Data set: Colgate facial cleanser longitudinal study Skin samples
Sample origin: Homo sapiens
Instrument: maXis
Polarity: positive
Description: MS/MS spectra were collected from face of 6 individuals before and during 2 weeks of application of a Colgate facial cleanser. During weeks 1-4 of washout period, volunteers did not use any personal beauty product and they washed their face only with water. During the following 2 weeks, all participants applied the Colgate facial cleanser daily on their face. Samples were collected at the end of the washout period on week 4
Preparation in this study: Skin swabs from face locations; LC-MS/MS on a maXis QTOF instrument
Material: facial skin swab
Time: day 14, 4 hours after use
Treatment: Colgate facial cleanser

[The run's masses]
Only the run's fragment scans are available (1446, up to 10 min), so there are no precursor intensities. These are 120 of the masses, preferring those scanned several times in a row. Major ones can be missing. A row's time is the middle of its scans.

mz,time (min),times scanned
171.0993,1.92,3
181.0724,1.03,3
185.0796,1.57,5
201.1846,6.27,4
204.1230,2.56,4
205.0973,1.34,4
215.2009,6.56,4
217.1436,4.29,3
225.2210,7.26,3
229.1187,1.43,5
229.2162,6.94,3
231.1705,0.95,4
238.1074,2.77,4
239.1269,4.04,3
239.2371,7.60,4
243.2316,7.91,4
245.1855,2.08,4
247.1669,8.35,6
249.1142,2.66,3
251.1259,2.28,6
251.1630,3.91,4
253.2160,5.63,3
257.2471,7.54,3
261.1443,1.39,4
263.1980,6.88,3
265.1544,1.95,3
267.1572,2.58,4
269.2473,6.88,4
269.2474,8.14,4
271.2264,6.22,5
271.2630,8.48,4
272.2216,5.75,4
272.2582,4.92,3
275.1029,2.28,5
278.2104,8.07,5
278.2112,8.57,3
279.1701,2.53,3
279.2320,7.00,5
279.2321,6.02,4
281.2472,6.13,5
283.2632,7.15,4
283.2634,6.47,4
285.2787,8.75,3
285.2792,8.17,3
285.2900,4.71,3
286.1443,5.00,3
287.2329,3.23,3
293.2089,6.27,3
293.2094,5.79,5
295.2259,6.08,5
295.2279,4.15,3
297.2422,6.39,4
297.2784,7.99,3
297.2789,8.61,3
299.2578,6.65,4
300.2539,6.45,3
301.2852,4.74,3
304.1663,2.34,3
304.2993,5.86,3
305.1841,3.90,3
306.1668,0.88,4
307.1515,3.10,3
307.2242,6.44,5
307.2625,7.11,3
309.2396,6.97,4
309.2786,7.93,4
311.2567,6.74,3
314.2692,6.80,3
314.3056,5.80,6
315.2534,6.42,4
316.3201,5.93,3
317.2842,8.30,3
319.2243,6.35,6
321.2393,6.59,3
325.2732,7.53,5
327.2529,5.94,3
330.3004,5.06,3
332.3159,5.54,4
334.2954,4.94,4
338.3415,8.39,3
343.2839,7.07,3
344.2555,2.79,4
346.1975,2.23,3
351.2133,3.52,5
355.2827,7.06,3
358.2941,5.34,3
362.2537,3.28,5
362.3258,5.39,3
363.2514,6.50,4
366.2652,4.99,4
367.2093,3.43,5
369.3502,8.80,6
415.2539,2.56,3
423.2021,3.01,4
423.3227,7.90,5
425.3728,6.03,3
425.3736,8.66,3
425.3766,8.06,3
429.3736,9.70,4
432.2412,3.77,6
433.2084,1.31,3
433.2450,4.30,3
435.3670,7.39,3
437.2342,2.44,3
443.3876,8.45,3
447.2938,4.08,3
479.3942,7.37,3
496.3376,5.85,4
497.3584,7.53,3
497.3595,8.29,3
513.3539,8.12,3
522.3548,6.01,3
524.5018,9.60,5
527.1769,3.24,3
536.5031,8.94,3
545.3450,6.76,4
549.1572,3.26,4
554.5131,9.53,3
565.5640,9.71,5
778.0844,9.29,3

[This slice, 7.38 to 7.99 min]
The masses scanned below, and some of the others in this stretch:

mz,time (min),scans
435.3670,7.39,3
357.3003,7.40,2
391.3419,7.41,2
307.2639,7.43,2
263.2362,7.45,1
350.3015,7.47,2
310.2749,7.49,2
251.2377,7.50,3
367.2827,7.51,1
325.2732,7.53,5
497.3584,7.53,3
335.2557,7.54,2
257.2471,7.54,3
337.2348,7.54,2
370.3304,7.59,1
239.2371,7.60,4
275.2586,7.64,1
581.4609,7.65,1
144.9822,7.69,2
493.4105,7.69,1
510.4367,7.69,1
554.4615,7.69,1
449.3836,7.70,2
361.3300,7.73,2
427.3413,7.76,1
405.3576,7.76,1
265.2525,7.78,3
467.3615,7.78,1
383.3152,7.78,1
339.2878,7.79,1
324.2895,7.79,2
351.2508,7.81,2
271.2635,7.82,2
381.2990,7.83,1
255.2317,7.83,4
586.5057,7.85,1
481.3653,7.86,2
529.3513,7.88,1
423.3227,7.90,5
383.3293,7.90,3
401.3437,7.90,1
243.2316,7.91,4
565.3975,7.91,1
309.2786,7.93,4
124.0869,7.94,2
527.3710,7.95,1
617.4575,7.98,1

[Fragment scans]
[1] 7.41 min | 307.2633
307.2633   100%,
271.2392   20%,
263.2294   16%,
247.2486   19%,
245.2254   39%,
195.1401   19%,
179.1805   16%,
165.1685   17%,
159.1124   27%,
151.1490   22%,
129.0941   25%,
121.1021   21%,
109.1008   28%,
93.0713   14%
Ion formula C20H35O2+; adduct and structure open.

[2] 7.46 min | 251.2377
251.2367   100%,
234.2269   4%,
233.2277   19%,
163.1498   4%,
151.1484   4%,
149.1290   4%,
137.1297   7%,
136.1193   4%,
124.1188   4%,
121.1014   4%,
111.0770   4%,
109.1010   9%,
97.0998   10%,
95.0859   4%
Ion formula C17H31O+; adduct and structure open.
Fragment ions: 251.2367: C17H31O+ (precursor); 233.2277: C17H29+; 151.1484: C11H19+; 121.1014: C9H13+; 109.1010: C8H13+; 97.0998: C7H13+; 95.0859: C7H11+

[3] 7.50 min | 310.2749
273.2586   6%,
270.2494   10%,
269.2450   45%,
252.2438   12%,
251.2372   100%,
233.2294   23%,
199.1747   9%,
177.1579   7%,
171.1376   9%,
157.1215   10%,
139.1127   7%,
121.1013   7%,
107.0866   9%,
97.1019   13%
Ion formula probably C19H36NO2+.
Fragment ions: 269.2450: C17H33O2+; 251.2372: C17H31O+; 171.1376: C10H19O2+; 157.1215: C9H17O2+; 139.1127: C9H15O+; 121.1013: C9H13+; 107.0866: C8H11+; 97.1019: C7H13+

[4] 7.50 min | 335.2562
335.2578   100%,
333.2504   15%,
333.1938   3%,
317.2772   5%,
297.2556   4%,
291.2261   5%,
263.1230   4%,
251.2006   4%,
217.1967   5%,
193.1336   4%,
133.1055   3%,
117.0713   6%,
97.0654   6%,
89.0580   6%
Ion formula probably C21H35O3+. A better scan would help confirm this.

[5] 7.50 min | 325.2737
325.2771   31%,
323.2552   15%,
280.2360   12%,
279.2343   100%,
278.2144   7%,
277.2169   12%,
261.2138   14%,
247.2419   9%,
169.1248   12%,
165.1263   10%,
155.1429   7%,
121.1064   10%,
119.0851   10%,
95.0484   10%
Ion formula probably C20H37O3+.

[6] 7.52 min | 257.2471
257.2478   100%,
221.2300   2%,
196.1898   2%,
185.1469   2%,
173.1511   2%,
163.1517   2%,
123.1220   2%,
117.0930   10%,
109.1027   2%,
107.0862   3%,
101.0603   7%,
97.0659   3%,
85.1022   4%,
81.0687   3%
Likely formula C16H32O2 ([M+H]+, ion C16H33O2+).

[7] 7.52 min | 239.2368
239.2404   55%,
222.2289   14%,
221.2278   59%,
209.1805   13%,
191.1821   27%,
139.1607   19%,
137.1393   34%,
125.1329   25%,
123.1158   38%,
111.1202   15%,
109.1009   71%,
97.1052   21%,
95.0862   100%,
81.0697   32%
Appears at about the same time as scan 6, and the two masses fit one molecule, C16H32O2, as [M+H]+ there and [M+H-H2O]+ here. From this scan alone: Losses from the precursor: H2O to 221.2278. Tentative formulas, best first: C16H31O+ 0.90. If C16H31O+: assigned ions: 221.2278 C16H29+, 125.1329 C9H17+, 123.1158 C9H15+, 109.1009 C8H13+, 95.0862 C7H11+, 81.0697 C6H9+.

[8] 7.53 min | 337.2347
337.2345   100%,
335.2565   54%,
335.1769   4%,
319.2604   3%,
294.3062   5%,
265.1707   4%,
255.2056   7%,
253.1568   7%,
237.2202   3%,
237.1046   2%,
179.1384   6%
Ion formula probably C18H34NaO4+. Another ion of the same compound would help confirm this.

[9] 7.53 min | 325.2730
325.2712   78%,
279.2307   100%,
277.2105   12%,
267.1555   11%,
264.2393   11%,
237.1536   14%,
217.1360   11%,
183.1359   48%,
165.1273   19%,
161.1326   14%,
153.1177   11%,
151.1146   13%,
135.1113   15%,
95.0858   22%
Ion formula probably C20H37O3+.

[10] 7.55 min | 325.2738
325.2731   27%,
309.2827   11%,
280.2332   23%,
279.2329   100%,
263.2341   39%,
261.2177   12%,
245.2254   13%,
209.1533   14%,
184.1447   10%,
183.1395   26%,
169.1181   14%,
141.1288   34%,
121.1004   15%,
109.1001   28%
Ion formula probably C20H37O3+.
Fragment ions: 325.2731: C20H37O3+ (precursor); 279.2329: C18H31O2+; 245.2254: C18H29+; 209.1533: C13H21O2+; 121.1004: C9H13+; 109.1001: C8H13+

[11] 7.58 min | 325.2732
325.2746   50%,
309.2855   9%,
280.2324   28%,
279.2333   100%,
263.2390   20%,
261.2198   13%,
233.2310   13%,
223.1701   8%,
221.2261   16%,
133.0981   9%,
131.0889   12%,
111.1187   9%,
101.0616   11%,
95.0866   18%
Ion formula probably C20H37O3+.
Fragment ions: 325.2746: C20H37O3+ (precursor); 279.2333: C18H31O2+; 261.2198: C18H29O+; 223.1701: C14H23O2+; 221.2261: C16H29+; 95.0866: C7H11+

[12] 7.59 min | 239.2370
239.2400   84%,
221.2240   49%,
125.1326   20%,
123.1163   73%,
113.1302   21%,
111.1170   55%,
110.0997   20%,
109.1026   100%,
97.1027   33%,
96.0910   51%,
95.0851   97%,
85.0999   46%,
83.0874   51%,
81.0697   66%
Elutes with scan 6, and together they fit one molecule, C16H32O2, as [M+H]+ there and [M+H-H2O]+ here. Going by this scan only: Low-mass fragments fit 125.1326 C9H17+, 123.1163 C9H15+, 111.1170 C8H15+, 95.0851 C7H11+, 85.0999 C6H13+, 81.0697 C6H9+.

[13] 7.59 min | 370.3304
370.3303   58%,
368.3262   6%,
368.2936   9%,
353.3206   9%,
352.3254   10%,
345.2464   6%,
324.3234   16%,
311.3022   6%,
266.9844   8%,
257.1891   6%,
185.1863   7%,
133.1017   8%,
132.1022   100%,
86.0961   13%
Ion formula C22H44NO3+; adduct and structure open.
Fragment ions: 370.3303: C22H44NO3+ (precursor); 324.3234: C21H42NO+; 133.1017: C10H13+; 132.1022: C6H14NO2+; 86.0961: C5H12N+

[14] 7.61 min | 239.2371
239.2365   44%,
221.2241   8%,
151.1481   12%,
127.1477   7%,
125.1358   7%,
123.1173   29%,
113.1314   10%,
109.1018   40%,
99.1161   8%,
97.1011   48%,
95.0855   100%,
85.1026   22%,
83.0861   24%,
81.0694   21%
Elutes with scan 6, and the two masses fit one molecule, C16H32O2, as [M+H]+ there and [M+H-H2O]+ here. So this ion is probably C16H31O+.
Fragment ions: 239.2365: C16H31O+ (precursor); 151.1481: C11H19+; 127.1477: C9H19+; 123.1173: C9H15+; 113.1314: C8H17+; 109.1018: C8H13+; 99.1161: C7H15+; 97.1011: C7H13+; 95.0855: C7H11+; 83.0861: C6H11+; 81.0694: C6H9+

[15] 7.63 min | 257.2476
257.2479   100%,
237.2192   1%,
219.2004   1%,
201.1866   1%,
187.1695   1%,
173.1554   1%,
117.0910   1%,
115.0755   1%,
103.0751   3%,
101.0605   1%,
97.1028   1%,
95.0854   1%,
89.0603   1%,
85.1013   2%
[M+H]+ of C16H32O2; a weak lead is Palmitic acid, CCCCCCCCCCCCCCCC(=O)O or something close to it. Likely class: Fatty Acyls.
Possible structures for C16H32O2 [M+H]+ (probability): Palmitic acid, CCCCCCCCCCCCCCCC(=O)O 0.28; other 0.72
Fragment ions: 257.2479: C16H33O2+ (precursor); 187.1695: C11H23O2+; 117.0910: C6H13O2+; 115.0755: C6H11O2+; 103.0751: C5H11O2+; 101.0605: C5H9O2+; 95.0854: C7H11+; 85.1013: C6H13+

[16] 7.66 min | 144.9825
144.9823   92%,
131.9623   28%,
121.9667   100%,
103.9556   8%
Ion formula probably C5H2N2NaS+. A better scan would help confirm this. Some main peaks are unassigned, so the spectrum may be mixed.

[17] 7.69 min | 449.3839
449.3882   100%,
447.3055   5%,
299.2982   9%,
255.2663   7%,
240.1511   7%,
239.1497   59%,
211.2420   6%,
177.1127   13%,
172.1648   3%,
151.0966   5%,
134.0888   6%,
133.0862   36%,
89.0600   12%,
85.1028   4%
Low-mass fragments fit 89.0600 C4H9O2+. Tentative formulas, best first: C25H53O6+ 0.40.

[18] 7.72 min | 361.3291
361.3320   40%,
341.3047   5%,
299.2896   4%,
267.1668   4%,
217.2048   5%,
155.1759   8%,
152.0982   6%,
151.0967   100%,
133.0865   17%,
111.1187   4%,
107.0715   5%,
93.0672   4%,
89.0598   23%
[M+H]+ of C21H44O4; a weak lead is 2-[2-(2-pentadecoxyethoxy)ethoxy]ethanol, CCCCCCCCCCCCCCCOCCOCCOCCO or something close to it. A better scan would help confirm this.
Fragment ions: 361.3320: C21H45O4+ (precursor); 151.0967: C6H15O4+

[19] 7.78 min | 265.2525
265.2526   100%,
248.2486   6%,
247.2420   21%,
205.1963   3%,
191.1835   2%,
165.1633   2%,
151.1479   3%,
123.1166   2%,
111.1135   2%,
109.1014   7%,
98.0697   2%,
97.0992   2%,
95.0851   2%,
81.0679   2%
Ion formula C18H33O+; adduct and structure open.
Fragment ions: 265.2526: C18H33O+ (precursor); 247.2420: C18H31+; 205.1963: C15H25+; 165.1633: C12H21+; 151.1479: C11H19+; 123.1166: C9H15+; 109.1014: C8H13+; 95.0851: C7H11+

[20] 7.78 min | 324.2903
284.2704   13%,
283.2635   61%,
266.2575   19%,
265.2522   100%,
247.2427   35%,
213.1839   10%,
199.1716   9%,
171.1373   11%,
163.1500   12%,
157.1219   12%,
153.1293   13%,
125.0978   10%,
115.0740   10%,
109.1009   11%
Ion formula probably C20H38NO2+.
Fragment ions: 283.2635: C18H35O2+; 265.2522: C18H33O+; 247.2427: C18H31+; 213.1839: C13H25O2+; 171.1373: C10H19O2+; 157.1219: C9H17O2+; 115.0740: C6H11O2+; 109.1009: C8H13+

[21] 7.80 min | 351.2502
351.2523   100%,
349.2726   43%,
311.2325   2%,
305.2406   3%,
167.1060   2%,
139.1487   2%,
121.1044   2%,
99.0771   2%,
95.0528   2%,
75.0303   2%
Ion formula probably C19H36NaO4+. Another ion of the same compound would help confirm this.

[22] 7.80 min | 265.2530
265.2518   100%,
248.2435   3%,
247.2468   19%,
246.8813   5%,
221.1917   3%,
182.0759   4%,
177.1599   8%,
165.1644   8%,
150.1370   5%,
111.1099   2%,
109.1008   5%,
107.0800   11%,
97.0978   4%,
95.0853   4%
Ion formula C18H33O+; adduct and structure open. A better scan would help confirm this.

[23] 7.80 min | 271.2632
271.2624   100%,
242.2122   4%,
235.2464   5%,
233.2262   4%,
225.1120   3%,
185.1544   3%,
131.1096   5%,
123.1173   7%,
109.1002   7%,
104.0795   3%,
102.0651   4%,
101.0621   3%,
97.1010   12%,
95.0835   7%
Ion formula probably C17H35O2+.

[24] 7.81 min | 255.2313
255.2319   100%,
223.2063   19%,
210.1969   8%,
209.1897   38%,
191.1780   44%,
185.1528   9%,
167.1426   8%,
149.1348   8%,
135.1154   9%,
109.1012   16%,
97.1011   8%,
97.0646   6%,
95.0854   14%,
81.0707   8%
Ion formula C16H31O2+; adduct and structure open.
Fragment ions: 255.2319: C16H31O2+ (precursor); 223.2063: C15H27O+; 209.1897: C14H25O+; 191.1780: C14H23+; 185.1528: C11H21O2+; 167.1426: C11H19O+; 135.1154: C10H15+; 109.1012: C8H13+; 97.1011: C7H13+; 97.0646: C6H9O+; 95.0854: C7H11+; 81.0707: C6H9+

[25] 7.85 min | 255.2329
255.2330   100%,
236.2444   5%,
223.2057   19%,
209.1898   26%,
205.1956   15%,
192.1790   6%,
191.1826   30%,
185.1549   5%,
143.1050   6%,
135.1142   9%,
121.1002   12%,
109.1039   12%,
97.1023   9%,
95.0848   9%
Ion formula C16H31O2+; adduct and structure open. A better scan would help confirm this.
Fragment ions: 255.2330: C16H31O2+ (precursor); 223.2057: C15H27O+; 209.1898: C14H25O+; 205.1956: C15H25+; 185.1549: C11H21O2+; 121.1002: C9H13+; 97.1023: C7H13+; 95.0848: C7H11+

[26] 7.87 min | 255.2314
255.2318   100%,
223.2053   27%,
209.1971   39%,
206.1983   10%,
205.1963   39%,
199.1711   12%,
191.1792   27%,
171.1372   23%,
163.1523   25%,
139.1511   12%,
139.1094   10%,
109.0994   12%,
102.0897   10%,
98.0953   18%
A weak lead: FA 15:1 methyl ester, C16H30O2, [M+H]+.

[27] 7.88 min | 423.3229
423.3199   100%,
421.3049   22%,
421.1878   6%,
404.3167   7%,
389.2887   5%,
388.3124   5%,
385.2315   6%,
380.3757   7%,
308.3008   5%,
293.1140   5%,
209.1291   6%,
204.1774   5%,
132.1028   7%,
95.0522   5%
Ion formula probably C27H44NaO2+. Another ion of the same compound would help confirm this.

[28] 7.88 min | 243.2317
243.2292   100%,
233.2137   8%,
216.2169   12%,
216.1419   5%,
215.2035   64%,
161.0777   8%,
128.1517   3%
Ion formula probably C15H31O2+.

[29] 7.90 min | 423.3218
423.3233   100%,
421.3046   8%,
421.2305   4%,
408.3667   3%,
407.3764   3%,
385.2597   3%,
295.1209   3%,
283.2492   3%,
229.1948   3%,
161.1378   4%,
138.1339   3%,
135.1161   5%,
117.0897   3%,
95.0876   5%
Ion formula probably C27H44NaO2+.

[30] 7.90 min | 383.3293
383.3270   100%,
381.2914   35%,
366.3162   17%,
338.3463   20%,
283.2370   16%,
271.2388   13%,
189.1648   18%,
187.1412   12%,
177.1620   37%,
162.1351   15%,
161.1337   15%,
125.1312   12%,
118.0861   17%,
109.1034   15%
Ion formula probably C27H43O+. A better scan would help confirm this. Some main peaks are unassigned, so the spectrum may be mixed.

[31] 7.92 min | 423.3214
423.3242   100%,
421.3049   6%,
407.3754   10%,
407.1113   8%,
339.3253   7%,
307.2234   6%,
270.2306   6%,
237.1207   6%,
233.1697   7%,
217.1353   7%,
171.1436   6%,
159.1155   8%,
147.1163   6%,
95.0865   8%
Ion formula probably C27H44NaO2+. Another ion of the same compound would help confirm this.

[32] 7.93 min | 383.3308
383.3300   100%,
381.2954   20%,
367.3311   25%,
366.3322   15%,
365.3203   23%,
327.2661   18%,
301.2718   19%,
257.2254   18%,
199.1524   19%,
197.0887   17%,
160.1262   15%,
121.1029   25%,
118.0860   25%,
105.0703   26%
Ion formula probably C27H43O+. Some main peaks are unassigned, so the spectrum may be mixed.

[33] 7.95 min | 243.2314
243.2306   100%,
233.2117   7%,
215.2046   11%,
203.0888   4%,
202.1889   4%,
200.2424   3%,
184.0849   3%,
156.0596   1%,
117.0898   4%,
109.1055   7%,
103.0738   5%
Ion formula probably C15H31O2+.

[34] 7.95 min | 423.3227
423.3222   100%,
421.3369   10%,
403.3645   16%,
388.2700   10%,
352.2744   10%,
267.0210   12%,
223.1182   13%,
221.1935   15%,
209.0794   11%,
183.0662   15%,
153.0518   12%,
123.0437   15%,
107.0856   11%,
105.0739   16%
Ion formula probably C27H44NaO2+. Another ion of the same compound would help confirm this.

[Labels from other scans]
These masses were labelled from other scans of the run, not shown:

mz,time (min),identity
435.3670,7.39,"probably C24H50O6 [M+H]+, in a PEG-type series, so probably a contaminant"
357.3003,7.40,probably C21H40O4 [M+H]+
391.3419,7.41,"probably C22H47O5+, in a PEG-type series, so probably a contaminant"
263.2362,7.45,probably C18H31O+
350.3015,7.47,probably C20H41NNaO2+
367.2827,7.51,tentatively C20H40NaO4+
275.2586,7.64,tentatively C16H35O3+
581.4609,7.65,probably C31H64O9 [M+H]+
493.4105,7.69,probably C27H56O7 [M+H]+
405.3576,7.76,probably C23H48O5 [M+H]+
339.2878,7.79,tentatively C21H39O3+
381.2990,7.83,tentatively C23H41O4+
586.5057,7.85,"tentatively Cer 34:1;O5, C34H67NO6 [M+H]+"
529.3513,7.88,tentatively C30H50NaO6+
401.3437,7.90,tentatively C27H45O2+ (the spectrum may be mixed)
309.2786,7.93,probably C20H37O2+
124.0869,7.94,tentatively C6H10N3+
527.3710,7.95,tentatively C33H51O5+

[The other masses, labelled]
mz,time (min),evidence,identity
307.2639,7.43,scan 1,probably C20H35O2+
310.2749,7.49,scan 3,tentatively C19H36NO2+
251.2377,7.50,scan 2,C17H31O+
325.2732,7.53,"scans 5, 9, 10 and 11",tentatively C20H37O3+
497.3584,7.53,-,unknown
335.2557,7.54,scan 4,tentatively C21H35O3+
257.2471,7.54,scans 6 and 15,"tentatively Palmitic acid or an isomer, C16H32O2 [M+H]+"
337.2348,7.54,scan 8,tentatively C18H34NaO4+
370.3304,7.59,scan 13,C22H44NO3+
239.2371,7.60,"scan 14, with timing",probably [M+H-H2O]+ of the molecule that gives 257.2471 (tentatively Palmitic acid or an isomer)
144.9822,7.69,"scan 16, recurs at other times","tentatively C5H2N2NaS+ (the spectrum may be mixed) (perhaps background, or a peak's tail)"
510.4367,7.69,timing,probably [M+NH4]+ of the molecule that gives 493.4105 (C27H56O7)
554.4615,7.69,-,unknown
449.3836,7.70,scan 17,unknown
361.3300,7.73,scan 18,"tentatively 2-[2-(2-pentadecoxyethoxy)ethoxy]ethanol or an isomer, C21H44O4 [M+H]+, usually a lab contaminant"
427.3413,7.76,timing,probably [M+Na]+ of the molecule that gives 405.3576 (C23H48O5)
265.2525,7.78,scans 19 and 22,C18H33O+
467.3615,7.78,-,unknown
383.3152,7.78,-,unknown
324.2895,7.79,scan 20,tentatively C20H38NO2+
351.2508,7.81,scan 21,tentatively C19H36NaO4+
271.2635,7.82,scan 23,tentatively C17H35O2+
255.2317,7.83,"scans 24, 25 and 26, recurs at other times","tentatively FA 15:1 methyl ester, C16H30O2 [M+H]+ (perhaps background, or a peak's tail)"
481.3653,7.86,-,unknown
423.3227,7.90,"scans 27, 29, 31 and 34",tentatively C27H44NaO2+
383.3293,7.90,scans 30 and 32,tentatively C27H43O+ (the spectrum may be mixed)
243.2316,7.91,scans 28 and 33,tentatively C15H31O2+
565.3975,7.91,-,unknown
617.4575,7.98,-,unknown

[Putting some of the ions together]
- At 7.54 min, 2 masses probably come from one molecule, tentatively Palmitic acid or an isomer (C16H32O2): 257.2471 [M+H]+ and 239.2371 [M+H-H2O]+.
- At 7.69 min, 2 masses probably come from one molecule, C27H56O7: 493.4105 [M+H]+ and 510.4367 [M+NH4]+.
- At 7.76 min, 2 masses probably come from one molecule, C23H48O5: 405.3576 [M+H]+ and 427.3413 [M+Na]+.